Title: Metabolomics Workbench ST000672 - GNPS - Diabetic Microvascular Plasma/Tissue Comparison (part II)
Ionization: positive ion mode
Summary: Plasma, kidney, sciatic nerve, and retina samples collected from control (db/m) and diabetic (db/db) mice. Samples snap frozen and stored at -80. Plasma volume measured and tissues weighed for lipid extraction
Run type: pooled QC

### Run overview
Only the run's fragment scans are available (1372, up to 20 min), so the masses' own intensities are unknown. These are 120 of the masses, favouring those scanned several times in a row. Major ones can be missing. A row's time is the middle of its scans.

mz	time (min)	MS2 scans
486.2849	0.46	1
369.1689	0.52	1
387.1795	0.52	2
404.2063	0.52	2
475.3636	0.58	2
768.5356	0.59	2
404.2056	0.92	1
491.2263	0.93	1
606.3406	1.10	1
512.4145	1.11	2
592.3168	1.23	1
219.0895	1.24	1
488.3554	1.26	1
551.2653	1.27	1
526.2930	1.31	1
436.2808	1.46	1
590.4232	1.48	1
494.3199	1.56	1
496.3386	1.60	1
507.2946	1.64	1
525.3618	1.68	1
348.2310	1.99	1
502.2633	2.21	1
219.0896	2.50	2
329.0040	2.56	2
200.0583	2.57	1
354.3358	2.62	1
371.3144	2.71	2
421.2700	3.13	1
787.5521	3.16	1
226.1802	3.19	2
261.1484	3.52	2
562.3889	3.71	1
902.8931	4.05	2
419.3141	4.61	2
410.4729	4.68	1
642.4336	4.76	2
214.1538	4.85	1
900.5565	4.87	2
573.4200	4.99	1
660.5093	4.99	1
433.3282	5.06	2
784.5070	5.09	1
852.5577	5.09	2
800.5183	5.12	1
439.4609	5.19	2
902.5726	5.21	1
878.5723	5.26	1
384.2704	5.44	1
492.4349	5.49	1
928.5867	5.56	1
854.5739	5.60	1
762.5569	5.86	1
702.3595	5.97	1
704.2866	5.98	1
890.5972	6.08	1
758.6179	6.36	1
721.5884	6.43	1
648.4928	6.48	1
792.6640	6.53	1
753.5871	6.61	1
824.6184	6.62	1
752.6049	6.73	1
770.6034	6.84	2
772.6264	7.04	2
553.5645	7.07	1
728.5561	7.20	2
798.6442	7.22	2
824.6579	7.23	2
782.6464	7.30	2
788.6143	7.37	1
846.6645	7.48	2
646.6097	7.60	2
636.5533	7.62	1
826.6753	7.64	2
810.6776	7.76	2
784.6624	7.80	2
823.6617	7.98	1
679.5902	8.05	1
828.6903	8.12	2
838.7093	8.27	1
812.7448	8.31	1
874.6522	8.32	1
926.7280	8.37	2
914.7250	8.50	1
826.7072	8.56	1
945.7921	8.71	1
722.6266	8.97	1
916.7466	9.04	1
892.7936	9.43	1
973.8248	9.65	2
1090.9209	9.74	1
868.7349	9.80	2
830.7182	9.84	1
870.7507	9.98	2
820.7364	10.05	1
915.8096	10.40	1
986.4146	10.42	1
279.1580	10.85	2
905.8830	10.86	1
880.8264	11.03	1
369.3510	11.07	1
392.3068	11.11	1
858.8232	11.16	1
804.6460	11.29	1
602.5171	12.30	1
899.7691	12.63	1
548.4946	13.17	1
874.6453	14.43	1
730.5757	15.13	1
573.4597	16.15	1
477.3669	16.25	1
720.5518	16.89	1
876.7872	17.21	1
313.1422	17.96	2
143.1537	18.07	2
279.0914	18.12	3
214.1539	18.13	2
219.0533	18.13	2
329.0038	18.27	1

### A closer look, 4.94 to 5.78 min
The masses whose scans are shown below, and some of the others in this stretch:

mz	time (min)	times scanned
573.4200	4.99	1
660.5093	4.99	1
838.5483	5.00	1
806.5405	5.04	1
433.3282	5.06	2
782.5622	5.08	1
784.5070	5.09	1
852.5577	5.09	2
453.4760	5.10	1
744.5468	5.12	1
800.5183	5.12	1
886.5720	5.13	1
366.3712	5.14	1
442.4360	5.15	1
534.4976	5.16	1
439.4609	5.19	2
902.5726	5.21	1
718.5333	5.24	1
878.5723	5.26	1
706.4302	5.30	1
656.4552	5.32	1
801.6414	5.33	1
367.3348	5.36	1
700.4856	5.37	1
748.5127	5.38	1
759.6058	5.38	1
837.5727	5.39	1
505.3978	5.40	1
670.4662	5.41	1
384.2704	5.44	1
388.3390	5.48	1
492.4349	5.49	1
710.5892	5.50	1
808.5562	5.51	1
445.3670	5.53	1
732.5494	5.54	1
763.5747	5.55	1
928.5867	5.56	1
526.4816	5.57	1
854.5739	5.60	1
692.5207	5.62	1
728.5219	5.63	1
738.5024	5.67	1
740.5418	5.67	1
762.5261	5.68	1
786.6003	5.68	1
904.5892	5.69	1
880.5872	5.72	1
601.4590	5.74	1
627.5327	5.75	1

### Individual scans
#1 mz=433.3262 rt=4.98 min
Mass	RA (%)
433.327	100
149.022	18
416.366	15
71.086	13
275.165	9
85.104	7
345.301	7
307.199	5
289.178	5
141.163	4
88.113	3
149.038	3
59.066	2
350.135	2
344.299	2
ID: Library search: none. No formula scored well. Low-mass fragments fit 141.163 C10H21+, 71.086 C5H11+.

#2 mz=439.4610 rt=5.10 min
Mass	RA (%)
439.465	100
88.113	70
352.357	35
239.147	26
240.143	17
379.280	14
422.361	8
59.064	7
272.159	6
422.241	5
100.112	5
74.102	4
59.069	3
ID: Composition C28H59N2O+; not identified further. This scan alone may not settle the call. (p = 0.93).
Annotated peaks:
- 88.113: C5H14N+
- 100.112: C6H14N+
- 352.357: C23H46NO+ (loss of C5H13N)
- 439.465: C28H59N2O+ precursor

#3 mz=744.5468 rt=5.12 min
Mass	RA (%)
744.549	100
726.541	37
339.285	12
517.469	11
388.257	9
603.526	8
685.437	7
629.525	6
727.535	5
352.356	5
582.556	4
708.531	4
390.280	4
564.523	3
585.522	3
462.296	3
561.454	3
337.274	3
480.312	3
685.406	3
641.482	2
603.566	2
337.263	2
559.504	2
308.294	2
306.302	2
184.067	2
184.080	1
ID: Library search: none. No formula scored well. Losses from the precursor: H2O to 726.541, 2 H2O to 708.531.

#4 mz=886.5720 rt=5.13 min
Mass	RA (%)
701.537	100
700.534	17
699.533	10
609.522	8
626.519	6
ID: Tentative composition C45H86NNaO12P+. Another ion of the same compound would help confirm this. (p = 0.69).
Annotated peaks:
- 701.537: C43H73O7+

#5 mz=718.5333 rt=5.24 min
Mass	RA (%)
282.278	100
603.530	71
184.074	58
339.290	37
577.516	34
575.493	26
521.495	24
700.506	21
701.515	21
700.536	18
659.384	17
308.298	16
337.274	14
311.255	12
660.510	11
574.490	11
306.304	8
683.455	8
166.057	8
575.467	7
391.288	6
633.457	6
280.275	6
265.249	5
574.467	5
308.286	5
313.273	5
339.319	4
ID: Tentative composition C39H77NO8P+. This scan alone may not settle the call.

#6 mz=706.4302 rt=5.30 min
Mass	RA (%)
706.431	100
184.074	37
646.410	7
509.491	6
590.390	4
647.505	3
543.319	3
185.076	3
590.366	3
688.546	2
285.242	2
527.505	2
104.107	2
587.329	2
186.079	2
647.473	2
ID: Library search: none. No formula scored well. Losses from the precursor: C2H4O2 to 646.410. Low-mass fragments fit 104.107 C5H14NO+.

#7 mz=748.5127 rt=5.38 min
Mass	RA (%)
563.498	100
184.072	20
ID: Likely formula C39H74NO10P ([M+H]+, ion C39H75NO10P+). (p = 0.98). Likely class: Glycerophospholipids.
Annotated peaks:
- 184.072: C5H15NO4P+

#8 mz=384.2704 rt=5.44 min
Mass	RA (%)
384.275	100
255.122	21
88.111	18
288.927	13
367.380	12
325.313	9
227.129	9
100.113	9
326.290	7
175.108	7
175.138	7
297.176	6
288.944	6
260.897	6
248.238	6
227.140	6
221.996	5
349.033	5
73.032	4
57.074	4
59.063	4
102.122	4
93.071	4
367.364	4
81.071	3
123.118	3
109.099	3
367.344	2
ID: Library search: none. No formula scored well. Low-mass fragments fit 123.118 C9H15+, 88.111 C5H14N+.

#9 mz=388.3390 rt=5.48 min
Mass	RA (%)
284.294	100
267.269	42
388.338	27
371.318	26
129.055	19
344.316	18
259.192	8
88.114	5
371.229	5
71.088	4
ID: Composition C22H46NO4+; not identified further. (p = 0.97). Likely class: Fatty Acyls.
Annotated peaks:
- 129.055: C6H9O3+
- 267.269: C18H35O+
- 284.294: C18H38NO+
- 344.316: C20H42NO3+ (loss of C2H4O)
- 388.338: C22H46NO4+ precursor

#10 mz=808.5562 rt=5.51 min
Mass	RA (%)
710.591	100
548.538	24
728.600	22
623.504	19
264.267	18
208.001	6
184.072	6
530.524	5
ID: Likely formula C42H81NO11S ([M+H]+, ion C42H82NO11S+). (p = 0.97). Likely class: Sphingolipids.
Chance of each structure for C42H81NO11S [M+H]+:
- CCCCCCCCCCCCCC=CC(O)C(COC1OC(CO)C(OS(=O)(=O)O)C(O)C1O)NC(=O)CCCCCCCCCCCCCCCCC 23%
- CCCCCC=CC(O)C(COC1OC(CO)C(O)C(OSOOO)C1O)NC(=O)CCCCCCCCCCCCCCCCCCCCCCCCC 4%
- something else 73%
Annotated peaks:
- 264.267: C18H34N+
- 548.538: C36H70NO2+
- 710.591: C42H80NO7+ (loss of H2O4S)
- 728.600: C42H82NO8+ (loss of SO3)

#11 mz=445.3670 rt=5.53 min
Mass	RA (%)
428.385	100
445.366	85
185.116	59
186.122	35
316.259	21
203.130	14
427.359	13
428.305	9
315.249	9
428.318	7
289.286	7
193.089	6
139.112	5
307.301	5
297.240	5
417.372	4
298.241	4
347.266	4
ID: Tentative composition C29H49O3+. The call may need more than this one scan.

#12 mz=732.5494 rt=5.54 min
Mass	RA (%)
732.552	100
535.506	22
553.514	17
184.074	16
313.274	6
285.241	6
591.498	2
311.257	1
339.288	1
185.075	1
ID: [M+H]+ of PC 32:1, C40H78NO8P (rule-based lipid annotation). Only the total of carbons and double bonds is known.
Annotated peaks:
- 184.074: C5H15NO4P+
- 285.241: C17H33O3+
- 311.257: C19H35O3+
- 313.274: C19H37O3+
- 339.288: C21H39O3+
- 535.506: C35H67O3+
- 591.498: C37H67O5+
- 732.552: C40H79NO8P+ precursor

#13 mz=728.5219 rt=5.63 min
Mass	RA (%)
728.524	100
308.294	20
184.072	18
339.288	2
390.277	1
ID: [M+H]+ of PC 32:3, C40H74NO8P (rule-based lipid annotation).
Annotated peaks:
- 184.072: C5H15NO4P+
- 308.294: C20H38NO+
- 339.288: C21H39O3+
- 728.524: C40H75NO8P+ precursor

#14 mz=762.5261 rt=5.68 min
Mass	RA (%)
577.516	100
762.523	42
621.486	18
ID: Composition C40H77NO10P+; not identified further. (p = 1.00). Likely class: Glycerophospholipids.
Annotated peaks:
- 577.516: C37H69O4+
- 621.486: C34H70O7P+
- 762.523: C40H77NO10P+ precursor

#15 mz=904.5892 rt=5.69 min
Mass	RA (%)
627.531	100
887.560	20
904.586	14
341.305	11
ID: PI 38:4, C47H83O13P, [M+NH4]+; phosphatidylinositol by its class-specific fragments.
Annotated peaks:
- 341.305: C21H41O3+
- 887.560: C47H84O13P+ (loss of NH3)
- 904.586: C47H87NO13P+ precursor

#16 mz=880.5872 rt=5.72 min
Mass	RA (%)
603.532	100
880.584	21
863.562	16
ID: Likely formula C45H83O13P ([M+NH4]+, ion C45H87NO13P+). (p = 1.00). Likely class: Glycerophospholipids.
Annotated peaks:
- 603.532: C39H71O4+
- 863.562: C45H84O13P+ (loss of NH3)
- 880.584: C45H87NO13P+ precursor

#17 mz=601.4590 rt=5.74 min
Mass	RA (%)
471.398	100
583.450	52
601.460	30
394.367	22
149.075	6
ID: Likely formula C33H64N2O5S ([M+H]+, ion C33H65N2O5S+). (p = 0.99). Likely class: Fatty Acyls.
Chance of each structure for C33H64N2O5S [M+H]+:
- CCCCCCCCCCCCCCCCCCCCCC(=O)SCCNC(=O)CCNC(=O)C(O)C(C)(C)CO (in silico) 19%
- something else 81%
Annotated peaks:
- 149.075: C5H13N2OS+
- 394.367: C25H48NO2+
- 471.398: C27H55N2O2S+
- 583.450: C33H63N2O4S+ (loss of H2O)
- 601.460: C33H65N2O5S+ precursor

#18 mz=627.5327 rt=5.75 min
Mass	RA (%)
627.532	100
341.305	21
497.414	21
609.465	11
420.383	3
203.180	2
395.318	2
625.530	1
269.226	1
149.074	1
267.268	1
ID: Tentative composition C41H71O4+. The call may need more than this one scan.

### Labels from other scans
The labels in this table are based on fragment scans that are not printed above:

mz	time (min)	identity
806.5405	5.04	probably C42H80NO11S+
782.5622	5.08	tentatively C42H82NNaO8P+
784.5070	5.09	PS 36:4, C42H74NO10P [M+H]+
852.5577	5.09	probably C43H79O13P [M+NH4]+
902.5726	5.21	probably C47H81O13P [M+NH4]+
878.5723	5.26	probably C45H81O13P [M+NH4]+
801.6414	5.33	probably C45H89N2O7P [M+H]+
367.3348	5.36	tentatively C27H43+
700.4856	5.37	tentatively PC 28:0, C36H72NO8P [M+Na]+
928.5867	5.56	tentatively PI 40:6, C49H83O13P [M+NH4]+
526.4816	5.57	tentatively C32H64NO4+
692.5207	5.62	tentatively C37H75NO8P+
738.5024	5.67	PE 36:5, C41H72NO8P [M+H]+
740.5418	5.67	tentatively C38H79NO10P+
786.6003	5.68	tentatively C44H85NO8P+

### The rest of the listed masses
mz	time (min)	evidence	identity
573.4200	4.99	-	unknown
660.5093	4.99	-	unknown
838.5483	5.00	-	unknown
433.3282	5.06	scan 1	unknown
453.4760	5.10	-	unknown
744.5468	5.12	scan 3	unknown
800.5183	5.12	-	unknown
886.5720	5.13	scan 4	tentatively C45H86NNaO12P+
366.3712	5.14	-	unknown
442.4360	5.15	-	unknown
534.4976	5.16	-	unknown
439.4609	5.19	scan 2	probably C28H59N2O+
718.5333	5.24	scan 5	tentatively C39H77NO8P+
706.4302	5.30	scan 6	unknown
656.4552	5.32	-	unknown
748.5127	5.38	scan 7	probably C39H74NO10P [M+H]+
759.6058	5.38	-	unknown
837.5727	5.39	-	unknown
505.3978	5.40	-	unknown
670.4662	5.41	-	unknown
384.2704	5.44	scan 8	unknown
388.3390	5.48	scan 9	C22H46NO4+
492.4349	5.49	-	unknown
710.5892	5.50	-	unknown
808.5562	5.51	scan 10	probably C42H81NO11S [M+H]+
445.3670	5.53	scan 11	tentatively C29H49O3+
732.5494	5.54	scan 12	PC 32:1, C40H78NO8P [M+H]+
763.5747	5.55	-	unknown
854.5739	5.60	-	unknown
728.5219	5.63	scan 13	PC 32:3, C40H74NO8P [M+H]+
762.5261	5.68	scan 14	C40H77NO10P+
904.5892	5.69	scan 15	PI 38:4, C47H83O13P [M+NH4]+
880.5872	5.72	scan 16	probably C45H83O13P [M+NH4]+
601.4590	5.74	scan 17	probably C33H64N2O5S [M+H]+
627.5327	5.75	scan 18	tentatively C41H71O4+